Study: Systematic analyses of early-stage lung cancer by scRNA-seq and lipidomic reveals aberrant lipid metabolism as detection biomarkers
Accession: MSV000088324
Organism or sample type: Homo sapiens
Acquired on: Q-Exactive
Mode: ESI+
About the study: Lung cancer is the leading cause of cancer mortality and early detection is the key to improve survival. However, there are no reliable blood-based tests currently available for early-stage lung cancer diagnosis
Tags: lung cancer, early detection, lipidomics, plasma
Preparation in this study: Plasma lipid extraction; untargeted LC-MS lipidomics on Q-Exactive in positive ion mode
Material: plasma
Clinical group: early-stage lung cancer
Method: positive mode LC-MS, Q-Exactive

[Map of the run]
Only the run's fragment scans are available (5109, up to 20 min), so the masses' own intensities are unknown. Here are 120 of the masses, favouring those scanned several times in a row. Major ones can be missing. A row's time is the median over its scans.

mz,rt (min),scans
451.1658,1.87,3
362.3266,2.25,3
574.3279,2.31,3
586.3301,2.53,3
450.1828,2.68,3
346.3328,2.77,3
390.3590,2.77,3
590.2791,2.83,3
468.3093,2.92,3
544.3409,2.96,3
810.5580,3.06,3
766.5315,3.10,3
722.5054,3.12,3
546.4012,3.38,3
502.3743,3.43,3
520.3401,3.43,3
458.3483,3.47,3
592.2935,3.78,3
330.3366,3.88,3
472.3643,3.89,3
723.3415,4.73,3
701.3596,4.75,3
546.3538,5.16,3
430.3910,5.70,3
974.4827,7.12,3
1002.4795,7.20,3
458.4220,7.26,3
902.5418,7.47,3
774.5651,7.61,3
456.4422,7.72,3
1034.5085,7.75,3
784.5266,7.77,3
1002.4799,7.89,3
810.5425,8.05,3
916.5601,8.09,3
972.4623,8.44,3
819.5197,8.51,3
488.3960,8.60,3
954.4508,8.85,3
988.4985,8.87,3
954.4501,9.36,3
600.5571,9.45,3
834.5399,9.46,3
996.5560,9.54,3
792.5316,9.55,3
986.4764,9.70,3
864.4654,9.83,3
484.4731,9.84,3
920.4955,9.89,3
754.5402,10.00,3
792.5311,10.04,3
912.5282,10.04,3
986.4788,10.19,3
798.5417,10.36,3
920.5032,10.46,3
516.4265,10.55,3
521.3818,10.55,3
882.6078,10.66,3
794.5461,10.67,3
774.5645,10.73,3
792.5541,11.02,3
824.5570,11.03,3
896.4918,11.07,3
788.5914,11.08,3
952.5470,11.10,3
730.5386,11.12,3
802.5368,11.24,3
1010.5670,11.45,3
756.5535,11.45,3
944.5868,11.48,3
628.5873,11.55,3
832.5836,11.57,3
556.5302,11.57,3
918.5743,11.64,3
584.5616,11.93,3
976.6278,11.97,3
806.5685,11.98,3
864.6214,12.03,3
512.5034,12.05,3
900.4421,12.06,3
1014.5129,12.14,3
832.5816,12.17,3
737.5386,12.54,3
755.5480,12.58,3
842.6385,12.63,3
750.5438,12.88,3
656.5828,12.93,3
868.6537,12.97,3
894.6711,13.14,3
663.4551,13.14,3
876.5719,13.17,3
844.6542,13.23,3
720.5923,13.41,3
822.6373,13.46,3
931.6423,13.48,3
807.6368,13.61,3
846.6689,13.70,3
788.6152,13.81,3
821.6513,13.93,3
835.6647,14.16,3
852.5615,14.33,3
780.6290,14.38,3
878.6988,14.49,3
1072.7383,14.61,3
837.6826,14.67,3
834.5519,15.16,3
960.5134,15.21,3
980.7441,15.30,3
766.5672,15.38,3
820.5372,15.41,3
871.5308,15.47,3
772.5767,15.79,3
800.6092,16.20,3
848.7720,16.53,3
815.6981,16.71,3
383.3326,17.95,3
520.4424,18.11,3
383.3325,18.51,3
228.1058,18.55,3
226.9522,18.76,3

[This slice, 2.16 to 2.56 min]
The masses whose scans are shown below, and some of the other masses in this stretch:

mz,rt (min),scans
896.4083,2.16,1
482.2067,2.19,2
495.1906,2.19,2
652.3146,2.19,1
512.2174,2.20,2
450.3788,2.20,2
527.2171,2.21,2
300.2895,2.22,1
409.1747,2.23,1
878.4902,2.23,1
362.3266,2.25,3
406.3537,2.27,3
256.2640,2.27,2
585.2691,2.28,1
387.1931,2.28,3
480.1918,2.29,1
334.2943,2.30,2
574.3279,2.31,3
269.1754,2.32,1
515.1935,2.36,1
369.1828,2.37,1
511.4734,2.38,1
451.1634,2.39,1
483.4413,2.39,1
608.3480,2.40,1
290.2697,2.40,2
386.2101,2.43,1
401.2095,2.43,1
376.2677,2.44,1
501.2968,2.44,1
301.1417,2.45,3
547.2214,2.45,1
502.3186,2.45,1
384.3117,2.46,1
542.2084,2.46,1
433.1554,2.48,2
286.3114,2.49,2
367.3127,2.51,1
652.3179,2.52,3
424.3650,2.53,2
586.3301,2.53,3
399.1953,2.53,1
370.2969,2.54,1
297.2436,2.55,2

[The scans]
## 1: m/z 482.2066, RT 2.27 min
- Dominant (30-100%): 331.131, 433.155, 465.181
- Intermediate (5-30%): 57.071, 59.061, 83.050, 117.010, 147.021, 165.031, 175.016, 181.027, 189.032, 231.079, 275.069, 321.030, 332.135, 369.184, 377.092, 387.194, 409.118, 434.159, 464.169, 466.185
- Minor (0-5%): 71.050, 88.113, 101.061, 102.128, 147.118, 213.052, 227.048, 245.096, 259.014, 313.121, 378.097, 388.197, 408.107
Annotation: Tentative composition C20H38NO8P2+. Estimated probability 0.72.
Annotated peaks: 465.181 = C20H35O8P2+ loss of NH3; 433.155 = C19H31O7P2+; 409.118 = C16H27O8P2+ loss of C4H11N; 369.184 = C19H30O5P+; 231.079 = C10H16O4P+; 227.048 = C10H12O4P+; 189.032 = C7H10O4P+; 181.027 = C5H10O5P+; 175.016 = C6H8O4P+; 165.031 = C5H10O4P+; 147.021 = C5H8O3P+; 101.061 = C5H9O2+; 83.050 = C5H7O+; 57.071 = C4H9+

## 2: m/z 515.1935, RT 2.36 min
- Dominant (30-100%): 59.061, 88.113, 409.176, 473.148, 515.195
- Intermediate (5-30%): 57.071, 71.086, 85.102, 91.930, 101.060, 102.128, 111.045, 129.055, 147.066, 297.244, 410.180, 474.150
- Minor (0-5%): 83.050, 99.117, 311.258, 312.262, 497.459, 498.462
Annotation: Tentative composition C22H38NaO8P2+. Another ion of the same compound would help confirm this.

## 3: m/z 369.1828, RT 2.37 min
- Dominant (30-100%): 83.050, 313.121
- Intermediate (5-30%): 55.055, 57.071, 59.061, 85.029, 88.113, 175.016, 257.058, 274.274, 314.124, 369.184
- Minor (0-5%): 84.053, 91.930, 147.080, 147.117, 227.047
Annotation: Tentative composition C21H25N2O4+. A better scan would help confirm this. Estimated probability 0.72.
Annotated peaks: 369.184 = C21H25N2O4+ precursor; 313.121 = C17H17N2O4+ loss of C4H8; 257.058 = C13H9N2O4+ loss of C8H16; 227.047 = C12H7N2O3+ loss of C9H18O; 88.113 = C5H14N+; 85.029 = C4H5O2+; 83.050 = C5H7O+; 59.061 = C2H7N2+; 57.071 = C4H9+; 55.055 = C4H7+

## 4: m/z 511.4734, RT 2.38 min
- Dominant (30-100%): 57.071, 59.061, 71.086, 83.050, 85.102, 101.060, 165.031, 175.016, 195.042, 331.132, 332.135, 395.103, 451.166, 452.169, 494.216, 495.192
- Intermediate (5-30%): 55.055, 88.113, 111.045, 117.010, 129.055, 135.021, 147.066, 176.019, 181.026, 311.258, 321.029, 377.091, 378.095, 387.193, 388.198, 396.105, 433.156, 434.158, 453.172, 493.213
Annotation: Tentative composition C32H63O4+. Some main peaks are unassigned, so the spectrum may be mixed.

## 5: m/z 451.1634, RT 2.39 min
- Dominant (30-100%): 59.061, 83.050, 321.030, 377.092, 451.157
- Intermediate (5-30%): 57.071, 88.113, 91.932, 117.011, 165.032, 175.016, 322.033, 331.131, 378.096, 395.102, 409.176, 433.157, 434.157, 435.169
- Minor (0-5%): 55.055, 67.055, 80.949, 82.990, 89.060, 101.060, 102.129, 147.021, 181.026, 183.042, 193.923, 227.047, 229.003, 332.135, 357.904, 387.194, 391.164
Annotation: Neutral losses: H2O to 433.157, C4H8 to 395.102. Small ions: 88.113 C5H14N+, 59.061 C2H7N2+, 57.071 C4H9+. Ranked ion formulas (unconfirmed): C23H23N4O6+, score 0.11. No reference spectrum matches.

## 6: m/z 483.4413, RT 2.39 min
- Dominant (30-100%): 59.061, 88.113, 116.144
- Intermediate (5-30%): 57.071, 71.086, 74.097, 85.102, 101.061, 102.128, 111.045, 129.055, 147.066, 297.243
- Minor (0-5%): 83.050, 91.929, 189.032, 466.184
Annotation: Tentative composition C30H59O4+. A better scan would help confirm this. Some main peaks are unassigned, so the spectrum may be mixed.

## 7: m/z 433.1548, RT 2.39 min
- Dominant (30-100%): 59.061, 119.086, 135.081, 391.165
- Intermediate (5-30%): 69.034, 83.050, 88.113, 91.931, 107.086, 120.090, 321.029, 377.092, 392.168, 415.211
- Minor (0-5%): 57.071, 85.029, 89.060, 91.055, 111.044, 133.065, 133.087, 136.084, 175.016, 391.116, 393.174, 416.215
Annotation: Neutral losses: C4H8 to 377.092. Small ions: 119.086 C9H11+, 107.086 C8H11+, 88.113 C5H14N+, 59.061 C2H7N2+. Formula: undetermined. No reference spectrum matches.

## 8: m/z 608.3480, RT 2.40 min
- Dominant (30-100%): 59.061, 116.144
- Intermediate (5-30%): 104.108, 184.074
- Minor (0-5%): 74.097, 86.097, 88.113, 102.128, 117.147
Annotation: Small ions: 116.144 C7H18N+, 104.108 C5H14NO+, 59.061 C2H7N2+. Formula: undetermined. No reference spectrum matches.

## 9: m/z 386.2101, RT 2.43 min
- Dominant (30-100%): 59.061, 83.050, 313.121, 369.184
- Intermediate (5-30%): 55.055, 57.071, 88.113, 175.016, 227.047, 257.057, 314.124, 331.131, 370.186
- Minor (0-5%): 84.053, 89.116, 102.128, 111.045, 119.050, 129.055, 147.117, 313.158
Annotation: Tentative composition C19H33NO5P+. Estimated probability 0.64.
Annotated peaks: 369.184 = C19H30O5P+ loss of NH3; 313.121 = C15H22O5P+ loss of C4H11N; 257.057 = C11H14O5P+ loss of C8H19N; 227.047 = C10H12O4P+ loss of C9H21NO; 175.016 = C6H8O4P+; 83.050 = C5H7O+; 57.071 = C4H9+; 55.055 = C4H7+

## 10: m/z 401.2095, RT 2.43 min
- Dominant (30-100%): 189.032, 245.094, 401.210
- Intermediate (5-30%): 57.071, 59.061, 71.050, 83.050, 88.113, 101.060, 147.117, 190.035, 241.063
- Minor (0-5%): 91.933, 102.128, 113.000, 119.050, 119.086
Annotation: Tentative composition C20H34O6P+. Estimated probability 0.61.
Annotated peaks: 401.210 = C20H34O6P+ precursor; 245.094 = C11H18O4P+ loss of C9H16O2; 241.063 = C11H14O4P+ loss of C9H20O2; 189.032 = C7H10O4P+; 147.117 = C11H15+; 119.086 = C9H11+; 119.050 = C8H7O+; 113.000 = CH6O4P+; 101.060 = C5H9O2+; 83.050 = C5H7O+; 71.050 = C4H7O+; 57.071 = C4H9+

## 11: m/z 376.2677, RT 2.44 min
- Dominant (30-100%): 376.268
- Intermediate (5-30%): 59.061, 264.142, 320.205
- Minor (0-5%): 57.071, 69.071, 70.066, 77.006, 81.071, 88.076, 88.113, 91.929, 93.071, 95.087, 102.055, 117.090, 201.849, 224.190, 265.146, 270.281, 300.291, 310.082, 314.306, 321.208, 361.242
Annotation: Ion formula C17H39NNaO6+; adduct and structure open. Another ion of the same compound would help confirm this.

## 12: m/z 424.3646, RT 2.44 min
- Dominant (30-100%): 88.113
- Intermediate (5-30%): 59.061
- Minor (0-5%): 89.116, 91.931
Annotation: Tentative composition C22H50NO6+. Another ion of the same compound would help confirm this. Estimated probability 0.90.
Annotated peaks: 88.113 = C5H14N+

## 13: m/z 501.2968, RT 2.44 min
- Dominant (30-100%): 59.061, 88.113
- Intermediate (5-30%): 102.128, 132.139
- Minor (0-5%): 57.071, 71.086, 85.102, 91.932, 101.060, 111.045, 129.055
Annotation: Small ions: 132.139 C7H18NO+, 102.128 C6H16N+, 88.113 C5H14N+, 59.061 C2H7N2+. Ranked ion formulas (unconfirmed): C28H41N2O6+, score 0.16. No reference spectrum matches.

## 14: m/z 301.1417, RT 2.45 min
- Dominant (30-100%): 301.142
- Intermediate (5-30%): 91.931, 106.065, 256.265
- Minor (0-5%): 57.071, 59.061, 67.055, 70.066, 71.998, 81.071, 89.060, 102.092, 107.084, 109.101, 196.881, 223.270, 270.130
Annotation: Small ions: 89.060 C4H9O2+, 81.071 C6H9+, 70.066 C4H8N+, 67.055 C5H7+, 59.061 C2H7N2+, 57.071 C4H9+. Formula: undetermined. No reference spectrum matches.

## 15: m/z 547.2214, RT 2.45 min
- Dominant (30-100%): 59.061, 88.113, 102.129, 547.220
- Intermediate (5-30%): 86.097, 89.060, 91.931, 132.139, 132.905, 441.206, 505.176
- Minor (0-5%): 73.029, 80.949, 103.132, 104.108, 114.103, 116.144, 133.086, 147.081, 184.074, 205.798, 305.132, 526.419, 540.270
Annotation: Neutral losses: C3H6 to 505.176. Small ions: 132.139 C7H18NO+, 102.129 C6H16N+, 89.060 C4H9O2+, 88.113 C5H14N+, 86.097 C5H12N+, 59.061 C2H7N2+. Formula: undetermined. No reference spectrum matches.

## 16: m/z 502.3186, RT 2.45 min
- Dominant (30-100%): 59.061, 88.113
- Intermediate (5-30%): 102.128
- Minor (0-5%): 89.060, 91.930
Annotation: Small ions: 102.128 C6H16N+, 88.113 C5H14N+, 59.061 C2H7N2+. Formula: undetermined. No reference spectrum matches.

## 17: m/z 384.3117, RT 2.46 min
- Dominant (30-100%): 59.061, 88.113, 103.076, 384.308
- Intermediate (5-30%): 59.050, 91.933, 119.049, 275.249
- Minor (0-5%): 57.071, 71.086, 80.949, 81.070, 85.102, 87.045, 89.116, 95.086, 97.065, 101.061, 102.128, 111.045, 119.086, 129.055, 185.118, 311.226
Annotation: Tentative composition C20H43NNaO4+. Another ion of the same compound would help confirm this. Estimated probability 0.68.
Annotated peaks: 384.308 = C20H43NNaO4+ precursor; 103.076 = C5H11O2+; 88.113 = C5H14N+; 59.050 = C3H7O+

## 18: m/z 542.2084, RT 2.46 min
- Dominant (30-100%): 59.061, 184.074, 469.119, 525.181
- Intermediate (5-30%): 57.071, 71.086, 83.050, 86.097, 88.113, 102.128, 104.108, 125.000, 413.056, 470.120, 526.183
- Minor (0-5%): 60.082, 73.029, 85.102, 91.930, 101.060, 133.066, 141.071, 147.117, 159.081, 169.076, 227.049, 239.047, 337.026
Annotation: Tentative composition C25H38NO8P2+. Estimated probability 0.58.
Annotated peaks: 525.181 = C25H35O8P2+ loss of NH3; 469.119 = C21H27O8P2+ loss of C4H11N; 413.056 = C17H19O8P2+ loss of C8H19N; 184.074 = C5H15NO4P+; 125.000 = C2H6O4P+; 83.050 = C5H7O+; 71.086 = C5H11+; 57.071 = C4H9+

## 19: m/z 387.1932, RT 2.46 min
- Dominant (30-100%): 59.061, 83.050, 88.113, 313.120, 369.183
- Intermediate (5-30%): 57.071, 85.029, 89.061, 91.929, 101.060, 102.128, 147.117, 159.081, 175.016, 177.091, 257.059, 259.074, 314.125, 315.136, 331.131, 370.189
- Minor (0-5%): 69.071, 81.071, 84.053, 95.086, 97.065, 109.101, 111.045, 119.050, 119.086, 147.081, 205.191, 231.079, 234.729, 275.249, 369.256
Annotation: Tentative composition C21H27N2O5+. A better scan would help confirm this. Estimated probability 0.77.
Annotated peaks: 369.183 = C21H25N2O4+ loss of H2O; 331.131 = C17H19N2O5+ loss of C4H8; 315.136 = C17H19N2O4+ loss of C4H8O; 313.120 = C17H17N2O4+ loss of C4H10O; 259.074 = C13H11N2O4+ loss of C8H16O; 257.059 = C13H9N2O4+ loss of C8H18O; 177.091 = C11H13O2+; 159.081 = C11H11O+; 147.117 = C11H15+; 147.081 = C10H11O+; 119.086 = C9H11+; 119.050 = C8H7O+; 109.101 = C8H13+; 102.128 = C6H16N+; 101.060 = C5H9O2+; 97.065 = C6H9O+; 95.086 = C7H11+; 88.113 = C5H14N+; 85.029 = C4H5O2+; 83.050 = C5H7O+; 81.071 = C6H9+; 69.071 = C5H9+; 59.061 = C2H7N2+; 57.071 = C4H9+

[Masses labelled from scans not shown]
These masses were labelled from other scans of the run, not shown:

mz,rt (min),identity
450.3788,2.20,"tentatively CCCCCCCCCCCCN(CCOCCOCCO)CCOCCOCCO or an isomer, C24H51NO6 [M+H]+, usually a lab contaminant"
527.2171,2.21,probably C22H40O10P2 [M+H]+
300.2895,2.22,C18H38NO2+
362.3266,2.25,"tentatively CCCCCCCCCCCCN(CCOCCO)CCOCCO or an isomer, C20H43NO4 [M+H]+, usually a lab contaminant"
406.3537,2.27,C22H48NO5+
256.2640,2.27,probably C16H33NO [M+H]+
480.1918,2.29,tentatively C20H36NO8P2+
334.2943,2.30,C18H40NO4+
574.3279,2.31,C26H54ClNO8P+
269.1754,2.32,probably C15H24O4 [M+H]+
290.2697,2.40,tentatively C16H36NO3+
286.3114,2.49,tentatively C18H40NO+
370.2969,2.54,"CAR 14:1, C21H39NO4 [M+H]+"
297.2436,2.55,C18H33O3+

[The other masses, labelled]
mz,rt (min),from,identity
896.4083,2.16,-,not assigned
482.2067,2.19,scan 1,tentatively C20H38NO8P2+
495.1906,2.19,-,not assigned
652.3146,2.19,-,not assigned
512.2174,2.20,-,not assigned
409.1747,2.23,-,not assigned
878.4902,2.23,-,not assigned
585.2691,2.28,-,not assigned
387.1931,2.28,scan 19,tentatively C21H27N2O5+
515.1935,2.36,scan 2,tentatively C22H38NaO8P2+
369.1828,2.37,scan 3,tentatively C21H25N2O4+
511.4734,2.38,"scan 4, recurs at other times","tentatively C32H63O4+ (the spectrum may be mixed) (perhaps background, or a peak's tail)"
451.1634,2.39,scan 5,not assigned
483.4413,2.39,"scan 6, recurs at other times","tentatively C30H59O4+ (the spectrum may be mixed) (perhaps background, or a peak's tail)"
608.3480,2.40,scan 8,not assigned
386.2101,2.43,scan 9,tentatively C19H33NO5P+
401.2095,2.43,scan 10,tentatively C20H34O6P+
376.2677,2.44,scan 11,probably C17H39NNaO6+
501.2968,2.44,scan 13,not assigned
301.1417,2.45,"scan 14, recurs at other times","not assigned (perhaps background, or a peak's tail)"
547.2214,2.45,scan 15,not assigned
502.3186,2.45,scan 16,not assigned
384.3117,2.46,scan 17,tentatively C20H43NNaO4+
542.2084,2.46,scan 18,tentatively C25H38NO8P2+
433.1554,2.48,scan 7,not assigned
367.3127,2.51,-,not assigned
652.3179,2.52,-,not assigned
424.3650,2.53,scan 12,tentatively C22H50NO6+
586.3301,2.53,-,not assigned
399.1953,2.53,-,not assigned